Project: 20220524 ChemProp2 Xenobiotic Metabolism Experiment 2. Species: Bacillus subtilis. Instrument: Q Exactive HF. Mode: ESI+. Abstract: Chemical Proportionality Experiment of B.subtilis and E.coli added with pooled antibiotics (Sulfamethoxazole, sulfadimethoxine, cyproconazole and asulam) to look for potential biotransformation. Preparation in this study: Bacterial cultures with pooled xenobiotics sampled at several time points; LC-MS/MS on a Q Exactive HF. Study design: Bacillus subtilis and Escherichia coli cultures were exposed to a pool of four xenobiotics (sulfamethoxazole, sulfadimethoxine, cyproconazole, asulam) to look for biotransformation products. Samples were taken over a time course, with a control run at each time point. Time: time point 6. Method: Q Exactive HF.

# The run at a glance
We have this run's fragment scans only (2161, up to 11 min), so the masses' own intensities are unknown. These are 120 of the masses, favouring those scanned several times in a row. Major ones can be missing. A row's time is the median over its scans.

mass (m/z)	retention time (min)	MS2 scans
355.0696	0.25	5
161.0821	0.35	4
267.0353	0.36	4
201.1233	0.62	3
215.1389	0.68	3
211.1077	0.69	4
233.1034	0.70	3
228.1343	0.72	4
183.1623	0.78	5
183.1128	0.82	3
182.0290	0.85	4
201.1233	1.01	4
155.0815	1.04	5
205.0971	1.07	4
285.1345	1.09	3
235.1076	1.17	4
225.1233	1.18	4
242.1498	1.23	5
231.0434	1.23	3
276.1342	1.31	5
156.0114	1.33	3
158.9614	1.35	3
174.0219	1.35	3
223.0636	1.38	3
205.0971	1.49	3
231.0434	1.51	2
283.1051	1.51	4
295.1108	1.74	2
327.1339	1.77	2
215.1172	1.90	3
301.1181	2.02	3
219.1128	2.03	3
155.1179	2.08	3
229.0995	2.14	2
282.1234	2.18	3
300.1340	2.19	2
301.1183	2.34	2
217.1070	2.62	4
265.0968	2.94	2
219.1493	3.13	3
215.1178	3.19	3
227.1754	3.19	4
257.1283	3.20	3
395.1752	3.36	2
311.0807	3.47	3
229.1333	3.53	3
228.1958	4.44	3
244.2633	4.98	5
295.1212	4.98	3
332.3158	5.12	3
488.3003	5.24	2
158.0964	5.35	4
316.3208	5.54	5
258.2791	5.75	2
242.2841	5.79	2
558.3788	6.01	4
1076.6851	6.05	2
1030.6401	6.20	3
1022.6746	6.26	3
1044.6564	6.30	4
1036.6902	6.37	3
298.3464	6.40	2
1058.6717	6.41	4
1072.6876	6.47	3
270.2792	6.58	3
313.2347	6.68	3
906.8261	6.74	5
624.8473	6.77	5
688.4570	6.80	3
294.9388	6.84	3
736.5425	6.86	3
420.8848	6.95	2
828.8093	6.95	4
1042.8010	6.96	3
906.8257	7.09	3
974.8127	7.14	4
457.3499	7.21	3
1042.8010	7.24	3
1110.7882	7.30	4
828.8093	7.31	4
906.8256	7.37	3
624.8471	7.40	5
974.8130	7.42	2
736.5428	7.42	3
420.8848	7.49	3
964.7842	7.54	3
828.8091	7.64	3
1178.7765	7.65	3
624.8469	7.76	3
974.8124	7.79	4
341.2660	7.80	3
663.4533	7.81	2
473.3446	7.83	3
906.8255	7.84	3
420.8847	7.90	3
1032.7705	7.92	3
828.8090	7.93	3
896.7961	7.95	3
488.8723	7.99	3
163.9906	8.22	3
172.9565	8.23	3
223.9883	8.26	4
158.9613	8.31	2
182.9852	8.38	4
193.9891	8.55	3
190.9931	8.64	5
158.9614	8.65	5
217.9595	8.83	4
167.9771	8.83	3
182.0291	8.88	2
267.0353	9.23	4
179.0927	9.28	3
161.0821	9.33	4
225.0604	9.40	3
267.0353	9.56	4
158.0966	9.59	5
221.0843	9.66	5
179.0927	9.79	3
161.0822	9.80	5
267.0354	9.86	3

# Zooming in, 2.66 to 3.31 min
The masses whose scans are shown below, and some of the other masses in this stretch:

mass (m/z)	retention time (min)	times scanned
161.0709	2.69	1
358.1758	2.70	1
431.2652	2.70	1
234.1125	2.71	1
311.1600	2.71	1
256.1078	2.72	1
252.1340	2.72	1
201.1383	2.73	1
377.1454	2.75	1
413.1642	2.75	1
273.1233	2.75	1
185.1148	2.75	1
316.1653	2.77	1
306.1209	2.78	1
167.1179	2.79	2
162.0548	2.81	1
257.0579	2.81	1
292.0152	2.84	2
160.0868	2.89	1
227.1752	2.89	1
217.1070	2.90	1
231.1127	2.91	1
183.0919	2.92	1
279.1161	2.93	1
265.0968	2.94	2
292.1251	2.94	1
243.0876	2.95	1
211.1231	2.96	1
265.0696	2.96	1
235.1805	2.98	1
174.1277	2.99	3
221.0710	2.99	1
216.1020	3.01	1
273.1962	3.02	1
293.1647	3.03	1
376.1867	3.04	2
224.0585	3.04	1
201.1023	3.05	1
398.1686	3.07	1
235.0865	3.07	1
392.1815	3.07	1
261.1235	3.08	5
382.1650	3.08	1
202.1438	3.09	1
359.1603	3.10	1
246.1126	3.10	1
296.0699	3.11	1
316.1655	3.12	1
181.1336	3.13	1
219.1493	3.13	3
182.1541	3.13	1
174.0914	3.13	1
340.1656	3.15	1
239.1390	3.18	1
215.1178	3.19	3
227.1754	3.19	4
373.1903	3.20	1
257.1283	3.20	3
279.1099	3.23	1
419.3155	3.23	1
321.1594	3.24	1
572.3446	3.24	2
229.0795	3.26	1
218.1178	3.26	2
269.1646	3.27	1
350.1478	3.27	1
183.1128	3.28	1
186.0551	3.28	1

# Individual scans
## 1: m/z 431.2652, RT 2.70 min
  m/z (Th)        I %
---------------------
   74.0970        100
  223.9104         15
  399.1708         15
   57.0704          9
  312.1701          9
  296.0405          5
Candidate ion formulas, none certain: C23H35N4O4+, score 0.32. Small ions: 74.0970 C4H12N+, 57.0704 C4H9+.

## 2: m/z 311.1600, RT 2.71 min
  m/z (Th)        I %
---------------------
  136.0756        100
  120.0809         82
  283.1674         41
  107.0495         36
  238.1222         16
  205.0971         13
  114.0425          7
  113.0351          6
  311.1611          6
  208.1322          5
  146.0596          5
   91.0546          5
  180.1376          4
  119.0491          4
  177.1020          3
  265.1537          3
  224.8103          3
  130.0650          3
Ion formula probably C15H23N2O5+.
Peaks: 91.0546 = C7H7+; 107.0495 = C7H7O+; 113.0351 = C4H5N2O2+; 119.0491 = C8H7O+; 120.0809 = C8H10N+; 136.0756 = C8H10NO+; 146.0596 = C9H8NO+; 180.1376 = C11H18NO+; 205.0971 = C11H13N2O2+; 311.1611 = precursor

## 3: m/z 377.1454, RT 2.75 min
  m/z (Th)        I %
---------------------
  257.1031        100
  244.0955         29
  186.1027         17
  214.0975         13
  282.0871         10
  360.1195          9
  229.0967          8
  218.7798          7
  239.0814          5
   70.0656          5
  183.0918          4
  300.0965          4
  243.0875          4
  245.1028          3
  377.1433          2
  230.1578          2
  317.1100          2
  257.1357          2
[M+H]+ of C17H20N4O6, probably Riboflavin, Cc1cc2nc3c(=O)[nH]c(=O)nc-3n(CC(O)C(O)C(O)CO)c2cc1C. Class: Pteridines and derivatives.
Possible structures for C17H20N4O6 [M+H]+ (probability): Riboflavin, Cc1cc2nc3c(=O)[nH]c(=O)nc-3n(CC(O)C(O)C(O)CO)c2cc1C, p=81%; none of these, p=19%
Peaks: 70.0656 = C4H8N+; 186.1027 = C11H12N3+; 214.0975 = C12H12N3O+; 229.0967 = C13H13N2O2+; 239.0814 = C14H11N2O2+; 244.0955 = C12H12N4O2+•; 282.0871 = C15H12N3O3+; 360.1195 = C17H18N3O6+ (NH3 lost); 377.1433 = precursor

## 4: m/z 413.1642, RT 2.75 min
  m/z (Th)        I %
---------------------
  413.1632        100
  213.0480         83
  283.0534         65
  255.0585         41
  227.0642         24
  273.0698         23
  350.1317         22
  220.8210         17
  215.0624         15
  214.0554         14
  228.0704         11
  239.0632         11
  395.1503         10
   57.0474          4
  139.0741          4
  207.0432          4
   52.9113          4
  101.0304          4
Candidate ion formulas, none certain: C15H26N4NaO8+, score 0.18.

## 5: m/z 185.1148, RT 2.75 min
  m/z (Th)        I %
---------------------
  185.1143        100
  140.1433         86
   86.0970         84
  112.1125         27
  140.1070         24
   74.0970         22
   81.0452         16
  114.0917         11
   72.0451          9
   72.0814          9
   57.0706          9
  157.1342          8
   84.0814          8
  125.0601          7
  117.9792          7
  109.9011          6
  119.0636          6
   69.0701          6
Small ions: 140.1070 C8H14NO+, 125.0601 C7H9O2+, 114.0917 C6H12NO+, 112.1125 C7H14N+.

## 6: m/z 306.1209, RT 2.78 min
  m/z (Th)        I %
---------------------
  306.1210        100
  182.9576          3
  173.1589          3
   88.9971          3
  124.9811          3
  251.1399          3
Ion formula C16H17N3NaO2+; adduct and structure open. This ion alone may not settle the call.

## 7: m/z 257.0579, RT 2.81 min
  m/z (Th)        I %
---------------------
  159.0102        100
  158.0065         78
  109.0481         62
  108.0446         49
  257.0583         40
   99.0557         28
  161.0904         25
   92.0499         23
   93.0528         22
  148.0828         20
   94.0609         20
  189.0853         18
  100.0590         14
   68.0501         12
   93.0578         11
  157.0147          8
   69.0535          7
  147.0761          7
Small ions: 108.0446 C6H6NO+, 99.0557 C4H7N2O+, 92.0499 C6H6N+.

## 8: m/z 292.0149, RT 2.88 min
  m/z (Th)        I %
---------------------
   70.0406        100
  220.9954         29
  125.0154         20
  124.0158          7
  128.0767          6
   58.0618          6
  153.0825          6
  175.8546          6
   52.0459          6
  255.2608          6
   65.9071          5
C10H11KN3O3S+; most likely C10H11N3O3S as [M+K]+. No structure assigned. Class: Benzene and substituted derivatives. This ion alone may not settle the call.
Peaks: 124.0158 = C4H7KNO+

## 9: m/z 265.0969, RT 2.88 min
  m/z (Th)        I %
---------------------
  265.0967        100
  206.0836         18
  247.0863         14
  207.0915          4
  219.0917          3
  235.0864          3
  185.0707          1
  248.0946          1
[M+H]+ of C16H12N2O2, probably Perlolyrine, OCc1ccc(-c2nccc3c2[nH]c2ccccc23)o1.
Possible structures for C16H12N2O2 [M+H]+ (probability): Perlolyrine, OCc1ccc(-c2nccc3c2[nH]c2ccccc23)o1, p=74%; none of these, p=26%
Peaks: 185.0707 = C11H9N2O+ (C5H4O lost); 206.0836 = C14H10N2+•; 207.0915 = C14H11N2+ (C2H2O2 lost); 219.0917 = C15H11N2+ (CH2O2 lost); 235.0864 = C15H11N2O+ (CH2O lost); 247.0863 = C16H11N2O+ (H2O lost); 265.0967 = precursor

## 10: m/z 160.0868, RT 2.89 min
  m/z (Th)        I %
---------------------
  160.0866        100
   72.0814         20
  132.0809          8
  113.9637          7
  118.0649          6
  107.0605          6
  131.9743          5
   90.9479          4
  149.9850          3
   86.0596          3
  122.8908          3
Ion formula probably C9H10N3+.

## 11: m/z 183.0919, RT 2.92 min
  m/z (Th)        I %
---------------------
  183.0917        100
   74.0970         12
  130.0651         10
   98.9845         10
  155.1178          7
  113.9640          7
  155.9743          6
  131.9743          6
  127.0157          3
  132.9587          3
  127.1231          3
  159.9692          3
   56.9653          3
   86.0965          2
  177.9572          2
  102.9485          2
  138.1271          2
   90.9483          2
Ion formula probably C12H11N2+. This ion alone may not settle the call.

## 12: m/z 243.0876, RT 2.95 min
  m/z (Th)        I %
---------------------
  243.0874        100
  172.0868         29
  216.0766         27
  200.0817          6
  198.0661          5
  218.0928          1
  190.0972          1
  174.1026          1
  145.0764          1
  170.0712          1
lumichrome, C12H10N4O2, [M+H]+, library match (level 2). SMILES Cc1cc2nc3nc(O)nc(O)c3nc2cc1C. Class: Organoheterocyclic compounds > Pteridines and derivatives.
Peaks: 172.0868 = C10H10N3+ (C2HNO2 lost); 198.0661 = C11H8N3O+ (CH3NO lost); 200.0817 = C11H10N3O+ (HNCO lost); 216.0766 = C11H10N3O2+ (HCN lost); 243.0874 = precursor

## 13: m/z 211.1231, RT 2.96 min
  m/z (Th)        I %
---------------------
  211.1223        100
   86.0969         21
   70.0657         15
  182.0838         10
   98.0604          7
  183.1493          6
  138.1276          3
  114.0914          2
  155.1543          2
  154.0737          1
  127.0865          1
C14H15N2+; most likely C14H14N2 as [M+H]+. No structure assigned.

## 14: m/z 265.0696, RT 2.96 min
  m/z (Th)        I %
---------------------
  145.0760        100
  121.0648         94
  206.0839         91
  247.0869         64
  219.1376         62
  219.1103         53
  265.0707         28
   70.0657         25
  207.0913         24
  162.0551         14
Elutes with scan 12, and the two masses fit one molecule, C12H10N4O2, as [M+H]+ there and [M+Na]+ here. The ion is then C12H10N4NaO2+.

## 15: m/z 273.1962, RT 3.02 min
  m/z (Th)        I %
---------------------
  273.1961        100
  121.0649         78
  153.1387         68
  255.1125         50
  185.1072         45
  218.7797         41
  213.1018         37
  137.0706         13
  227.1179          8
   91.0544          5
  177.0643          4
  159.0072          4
Ion formula probably C17H25N2O+.
Peaks: 91.0544 = C7H7+; 121.0649 = C8H9O+; 137.0706 = C7H9N2O+; 153.1387 = C9H17N2+; 185.1072 = C12H13N2+ (C5H12O lost); 273.1961 = precursor

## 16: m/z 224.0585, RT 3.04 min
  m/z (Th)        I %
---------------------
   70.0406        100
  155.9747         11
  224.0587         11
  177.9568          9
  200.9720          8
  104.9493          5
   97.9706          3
Ion formula probably C10H11ClN3O+.

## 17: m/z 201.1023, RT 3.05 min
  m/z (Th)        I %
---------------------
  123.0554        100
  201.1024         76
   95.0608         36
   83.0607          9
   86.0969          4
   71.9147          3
C12H13N2O+; most likely C12H12N2O as [M+H]+. No structure assigned.
Possible structures for C12H12N2O [M+H]+ (probability): 3-benzyl-5-methyl-1H-pyrazin-2-one, Cc1c[nH]c(=O)c(Cc2ccccc2)n1, p=14%; Cc1cnc(Cc2ccccc2)c(=O)[nH]1 (in silico), p=6%; none of these, p=80%
Peaks: 83.0607 = C4H7N2+; 95.0608 = C5H7N2+; 123.0554 = C6H7N2O+ (C6H6 lost); 201.1024 = precursor

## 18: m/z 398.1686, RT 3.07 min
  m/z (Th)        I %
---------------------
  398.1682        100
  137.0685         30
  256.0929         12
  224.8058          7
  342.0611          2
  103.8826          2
Ion formula probably C19H25N3NaO5+.
Peaks: 137.0685 = C5H10N2NaO+; 256.0929 = C10H14N3O5+; 398.1682 = precursor

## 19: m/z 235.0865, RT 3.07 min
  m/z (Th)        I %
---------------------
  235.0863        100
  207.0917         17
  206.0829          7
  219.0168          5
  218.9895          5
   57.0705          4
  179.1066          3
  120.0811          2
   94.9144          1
Ion formula probably C15H11N2O+. A better scan would help confirm this.

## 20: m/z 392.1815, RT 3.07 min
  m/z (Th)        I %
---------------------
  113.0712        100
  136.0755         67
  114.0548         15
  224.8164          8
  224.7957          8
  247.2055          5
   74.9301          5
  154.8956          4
Ion formula probably C19H26N3O6+.
Peaks: 113.0712 = C5H9N2O+; 114.0548 = C5H8NO2+; 136.0755 = C8H10NO+

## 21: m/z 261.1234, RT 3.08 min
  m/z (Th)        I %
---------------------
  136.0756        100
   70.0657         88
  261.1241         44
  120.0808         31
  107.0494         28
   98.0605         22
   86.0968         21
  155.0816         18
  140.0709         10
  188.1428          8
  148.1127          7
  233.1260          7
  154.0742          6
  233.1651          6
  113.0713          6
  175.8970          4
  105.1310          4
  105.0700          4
Likely cyclo(tyrosyl-prolyl), O=C1NC(Cc2ccc(O)cc2)C(=O)N2CCCC12 or a close isomer (C14H16N2O3, [M+H]+). Class: Carboxylic acids and derivatives.
Peaks: 70.0657 = C4H8N+; 86.0968 = C5H12N+; 98.0605 = C5H8NO+; 105.0700 = C8H9+; 107.0494 = C7H7O+; 113.0713 = C5H9N2O+; 120.0808 = C8H10N+; 136.0756 = C8H10NO+; 140.0709 = C7H10NO2+; 148.1127 = C10H14N+; 155.0816 = C7H11N2O2+; 261.1241 = precursor

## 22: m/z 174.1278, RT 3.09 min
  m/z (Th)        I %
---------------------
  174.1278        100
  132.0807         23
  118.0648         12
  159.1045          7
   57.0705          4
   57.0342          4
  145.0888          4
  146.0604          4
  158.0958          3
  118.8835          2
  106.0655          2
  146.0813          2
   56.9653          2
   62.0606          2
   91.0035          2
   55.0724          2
[M+H]+ of C12H15N, probably 2,2,4-Trimethyl-1,2-dihydroquinoline, CC1=CC(C)(C)Nc2ccccc21.
Possible structures for C12H15N [M+H]+ (probability): 2,2,4-Trimethyl-1,2-dihydroquinoline, CC1=CC(C)(C)Nc2ccccc21, p=75%; none of these, p=25%
Peaks: 57.0705 = C4H9+; 106.0655 = C7H8N+ (C5H8 lost); 118.0648 = C8H8N+ (C4H8 lost); 132.0807 = C9H10N+ (C3H6 lost); 145.0888 = C10H11N+•; 158.0958 = C11H12N+ (CH4 lost); 159.1045 = C11H13N+•; 174.1278 = precursor

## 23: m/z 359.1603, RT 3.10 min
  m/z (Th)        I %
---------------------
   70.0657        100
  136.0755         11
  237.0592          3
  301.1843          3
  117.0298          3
Ion formula probably C19H23N2O5+.
Peaks: 70.0657 = C4H8N+; 136.0755 = C8H10NO+

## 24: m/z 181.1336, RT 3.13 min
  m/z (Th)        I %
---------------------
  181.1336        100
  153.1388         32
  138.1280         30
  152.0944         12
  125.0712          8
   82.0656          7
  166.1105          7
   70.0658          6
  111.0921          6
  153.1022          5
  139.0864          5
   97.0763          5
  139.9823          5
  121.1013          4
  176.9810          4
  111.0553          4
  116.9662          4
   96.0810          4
Ion formula probably C10H17N2O+.
Peaks: 70.0658 = C4H8N+; 82.0656 = C5H8N+ (C5H9NO lost); 96.0810 = C6H10N+ (C4H7NO lost); 97.0763 = C5H9N2+ (C5H8O lost); 111.0553 = C5H7N2O+ (C5H10 lost); 111.0921 = C6H11N2+ (C4H6O lost); 121.1013 = C9H13+ (CH4N2O lost); 125.0712 = C6H9N2O+ (C4H8 lost); 138.1280 = C9H16N+ (HNCO lost); 139.0864 = C7H11N2O+ (C3H6 lost); 152.0944 = C8H12N2O+•; 153.1022 = C8H13N2O+ (C2H4 lost); 153.1388 = C9H17N2+ (CO lost); 166.1105 = C9H14N2O+•; 181.1336 = precursor

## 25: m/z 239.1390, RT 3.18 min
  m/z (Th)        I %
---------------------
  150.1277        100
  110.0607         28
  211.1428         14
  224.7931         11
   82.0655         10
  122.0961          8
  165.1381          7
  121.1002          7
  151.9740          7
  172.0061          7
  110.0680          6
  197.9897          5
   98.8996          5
Ion formula probably C12H19N2O3+.
Peaks: 82.0655 = C5H8N+; 110.0607 = C6H8NO+; 122.0961 = C8H12N+; 150.1277 = C10H16N+ (C2H3NO3 lost); 165.1381 = C10H17N2+ (C2H2O3 lost)

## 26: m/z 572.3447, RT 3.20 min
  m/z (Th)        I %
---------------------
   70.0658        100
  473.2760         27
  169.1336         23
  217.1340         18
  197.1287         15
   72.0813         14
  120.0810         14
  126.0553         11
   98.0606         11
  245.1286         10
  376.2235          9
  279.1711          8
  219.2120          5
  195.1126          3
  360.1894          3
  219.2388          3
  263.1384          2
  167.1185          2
Tentatively CC(C)CC(NC(=O)C(Cc1ccccc1)NC(=O)C1CCCN1C(=O)C1CCCN1C(=O)C(N)C(C)C)C(=O)O or a related isomer (C30H45N5O6, [M+H]+). Class: Polypeptides.
Peaks: 70.0658 = C4H8N+; 72.0813 = C4H10N+; 98.0606 = C5H8NO+; 120.0810 = C8H10N+; 126.0553 = C6H8NO2+; 169.1336 = C9H17N2O+; 197.1287 = C10H17N2O2+; 217.1340 = C13H17N2O+; 245.1286 = C14H17N2O2+; 279.1711 = C15H23N2O3+; 376.2235 = C20H30N3O4+; 473.2760 = C25H37N4O5+ (C5H9NO lost)

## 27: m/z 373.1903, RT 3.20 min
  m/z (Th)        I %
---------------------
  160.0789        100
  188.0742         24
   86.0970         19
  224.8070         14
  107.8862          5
Candidate ion formulas, none certain: C16H29N4O4S+, score 0.23.

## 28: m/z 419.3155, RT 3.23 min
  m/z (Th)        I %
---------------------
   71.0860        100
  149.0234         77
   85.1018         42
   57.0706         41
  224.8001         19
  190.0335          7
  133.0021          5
C26H43O4+; most likely C26H42O4 as [M+H]+. No structure assigned. Class: Benzene and substituted derivatives.
Peaks: 57.0706 = C4H9+; 71.0860 = C5H11+; 85.1018 = C6H13+; 149.0234 = C8H5O3+

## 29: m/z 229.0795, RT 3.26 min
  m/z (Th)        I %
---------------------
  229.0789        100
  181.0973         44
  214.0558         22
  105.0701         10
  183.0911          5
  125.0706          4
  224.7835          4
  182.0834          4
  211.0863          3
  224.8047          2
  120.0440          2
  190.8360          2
Ion formula probably C13H13N2S+. The call may need more than this one scan.

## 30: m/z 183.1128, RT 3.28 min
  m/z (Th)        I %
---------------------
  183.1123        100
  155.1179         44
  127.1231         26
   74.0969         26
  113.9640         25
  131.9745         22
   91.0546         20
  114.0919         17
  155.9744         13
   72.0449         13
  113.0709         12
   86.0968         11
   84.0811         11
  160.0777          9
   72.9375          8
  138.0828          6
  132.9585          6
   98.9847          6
Ion formula probably C9H15N2O2+. The call may need more than this one scan.
Possible structures for C9H14N2O2 [M+H]+ (probability): Cyclo(dehydroala-Leu), C=C1NC(=O)C(CC(C)C)NC1=O, p=16%; Cyclo-(dehydroAla-Ile), C=C1NC(=O)C(C(C)CC)NC1=O, p=3%; none of these, p=81%
Peaks: 72.0449 = C3H6NO+; 74.0969 = C4H12N+; 84.0811 = C5H10N+ (C4H5NO2 lost); 86.0968 = C5H12N+ (C4H3NO2 lost); 91.0546 = C7H7+ (C2H8N2O2 lost); 113.0709 = C5H9N2O+ (C4H6O lost); 114.0919 = C6H12NO+ (C3H3NO lost); 127.1231 = C7H15N2+ (C2O2 lost); 155.1179 = C8H15N2O+ (CO lost); 183.1123 = precursor

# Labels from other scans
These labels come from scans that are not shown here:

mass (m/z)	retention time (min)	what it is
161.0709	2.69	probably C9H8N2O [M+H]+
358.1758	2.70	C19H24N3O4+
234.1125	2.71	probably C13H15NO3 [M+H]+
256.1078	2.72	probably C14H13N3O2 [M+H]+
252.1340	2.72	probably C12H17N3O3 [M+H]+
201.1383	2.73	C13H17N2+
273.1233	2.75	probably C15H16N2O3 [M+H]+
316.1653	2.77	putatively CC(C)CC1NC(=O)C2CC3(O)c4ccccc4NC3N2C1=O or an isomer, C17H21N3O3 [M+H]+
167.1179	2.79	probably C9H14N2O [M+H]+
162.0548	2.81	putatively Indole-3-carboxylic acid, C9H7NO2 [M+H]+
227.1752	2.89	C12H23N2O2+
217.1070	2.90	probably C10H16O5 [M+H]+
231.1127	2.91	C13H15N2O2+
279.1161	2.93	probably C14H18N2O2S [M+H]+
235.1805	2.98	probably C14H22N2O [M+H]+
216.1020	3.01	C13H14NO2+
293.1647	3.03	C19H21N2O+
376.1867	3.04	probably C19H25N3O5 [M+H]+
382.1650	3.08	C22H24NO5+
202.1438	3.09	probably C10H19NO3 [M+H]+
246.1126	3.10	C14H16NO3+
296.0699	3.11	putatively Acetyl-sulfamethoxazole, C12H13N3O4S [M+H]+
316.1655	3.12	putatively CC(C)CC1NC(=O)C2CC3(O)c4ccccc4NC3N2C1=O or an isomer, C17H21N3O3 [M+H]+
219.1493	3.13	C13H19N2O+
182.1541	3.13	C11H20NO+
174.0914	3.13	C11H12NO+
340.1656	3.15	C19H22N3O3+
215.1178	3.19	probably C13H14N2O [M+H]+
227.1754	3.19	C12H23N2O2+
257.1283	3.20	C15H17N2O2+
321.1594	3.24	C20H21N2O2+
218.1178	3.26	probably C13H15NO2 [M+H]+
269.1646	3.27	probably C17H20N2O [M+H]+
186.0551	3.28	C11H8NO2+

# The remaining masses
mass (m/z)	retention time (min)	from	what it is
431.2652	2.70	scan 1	no label
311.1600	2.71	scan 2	tentatively C15H23N2O5+
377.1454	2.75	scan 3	likely Riboflavin, C17H20N4O6 [M+H]+
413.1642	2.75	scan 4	no label
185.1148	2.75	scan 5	no label
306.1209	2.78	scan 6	probably C16H17N3NaO2+
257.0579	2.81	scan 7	no label
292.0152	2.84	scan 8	probably C10H11N3O3S [M+K]+
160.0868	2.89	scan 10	tentatively C9H10N3+
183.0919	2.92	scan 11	tentatively C12H11N2+
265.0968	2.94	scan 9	likely Perlolyrine, C16H12N2O2 [M+H]+
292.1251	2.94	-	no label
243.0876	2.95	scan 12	putatively lumichrome, C12H10N4O2 [M+H]+
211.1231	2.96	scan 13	probably C14H14N2 [M+H]+
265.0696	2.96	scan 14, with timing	probably [M+Na]+ of the molecule that gives 243.0876 (putatively lumichrome)
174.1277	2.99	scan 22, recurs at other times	likely 2,2,4-Trimethyl-1,2-dihydroquinoline, C12H15N [M+H]+, usually a lab contaminant (perhaps background, or a peak's tail)
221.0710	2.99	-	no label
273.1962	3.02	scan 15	tentatively C17H25N2O+
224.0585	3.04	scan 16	tentatively C10H11ClN3O+
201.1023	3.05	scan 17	probably C12H12N2O [M+H]+
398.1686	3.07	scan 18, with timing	probably [M+Na]+ of the molecule that gives 376.1867 (C19H25N3O5)
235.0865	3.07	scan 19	tentatively C15H11N2O+
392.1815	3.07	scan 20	tentatively C19H26N3O6+
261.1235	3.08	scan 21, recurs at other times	likely cyclo(tyrosyl-prolyl) or an isomer, C14H16N2O3 [M+H]+ (perhaps background, or a peak's tail)
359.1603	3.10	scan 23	tentatively C19H23N2O5+
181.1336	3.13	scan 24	tentatively C10H17N2O+
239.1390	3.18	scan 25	tentatively C12H19N2O3+
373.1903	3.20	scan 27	no label
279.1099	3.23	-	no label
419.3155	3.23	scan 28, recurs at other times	probably C26H42O4 [M+H]+ (perhaps background, or a peak's tail)
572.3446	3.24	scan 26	tentatively CC(C)CC(NC(=O)C(Cc1ccccc1)NC(=O)C1CCCN1C(=O)C1CCCN1C(=O)C(N)C(C)C)C(=O)O or an isomer, C30H45N5O6 [M+H]+
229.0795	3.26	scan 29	tentatively C13H13N2S+
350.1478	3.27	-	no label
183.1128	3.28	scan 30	tentatively C9H15N2O2+

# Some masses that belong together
- At 2.95 min, 2 masses probably come from one molecule, putatively lumichrome (C12H10N4O2): 243.0876 [M+H]+ and 265.0696 [M+Na]+.
- At 3.04 min, 2 masses probably come from one molecule, C19H25N3O5: 376.1867 [M+H]+ and 398.1686 [M+Na]+.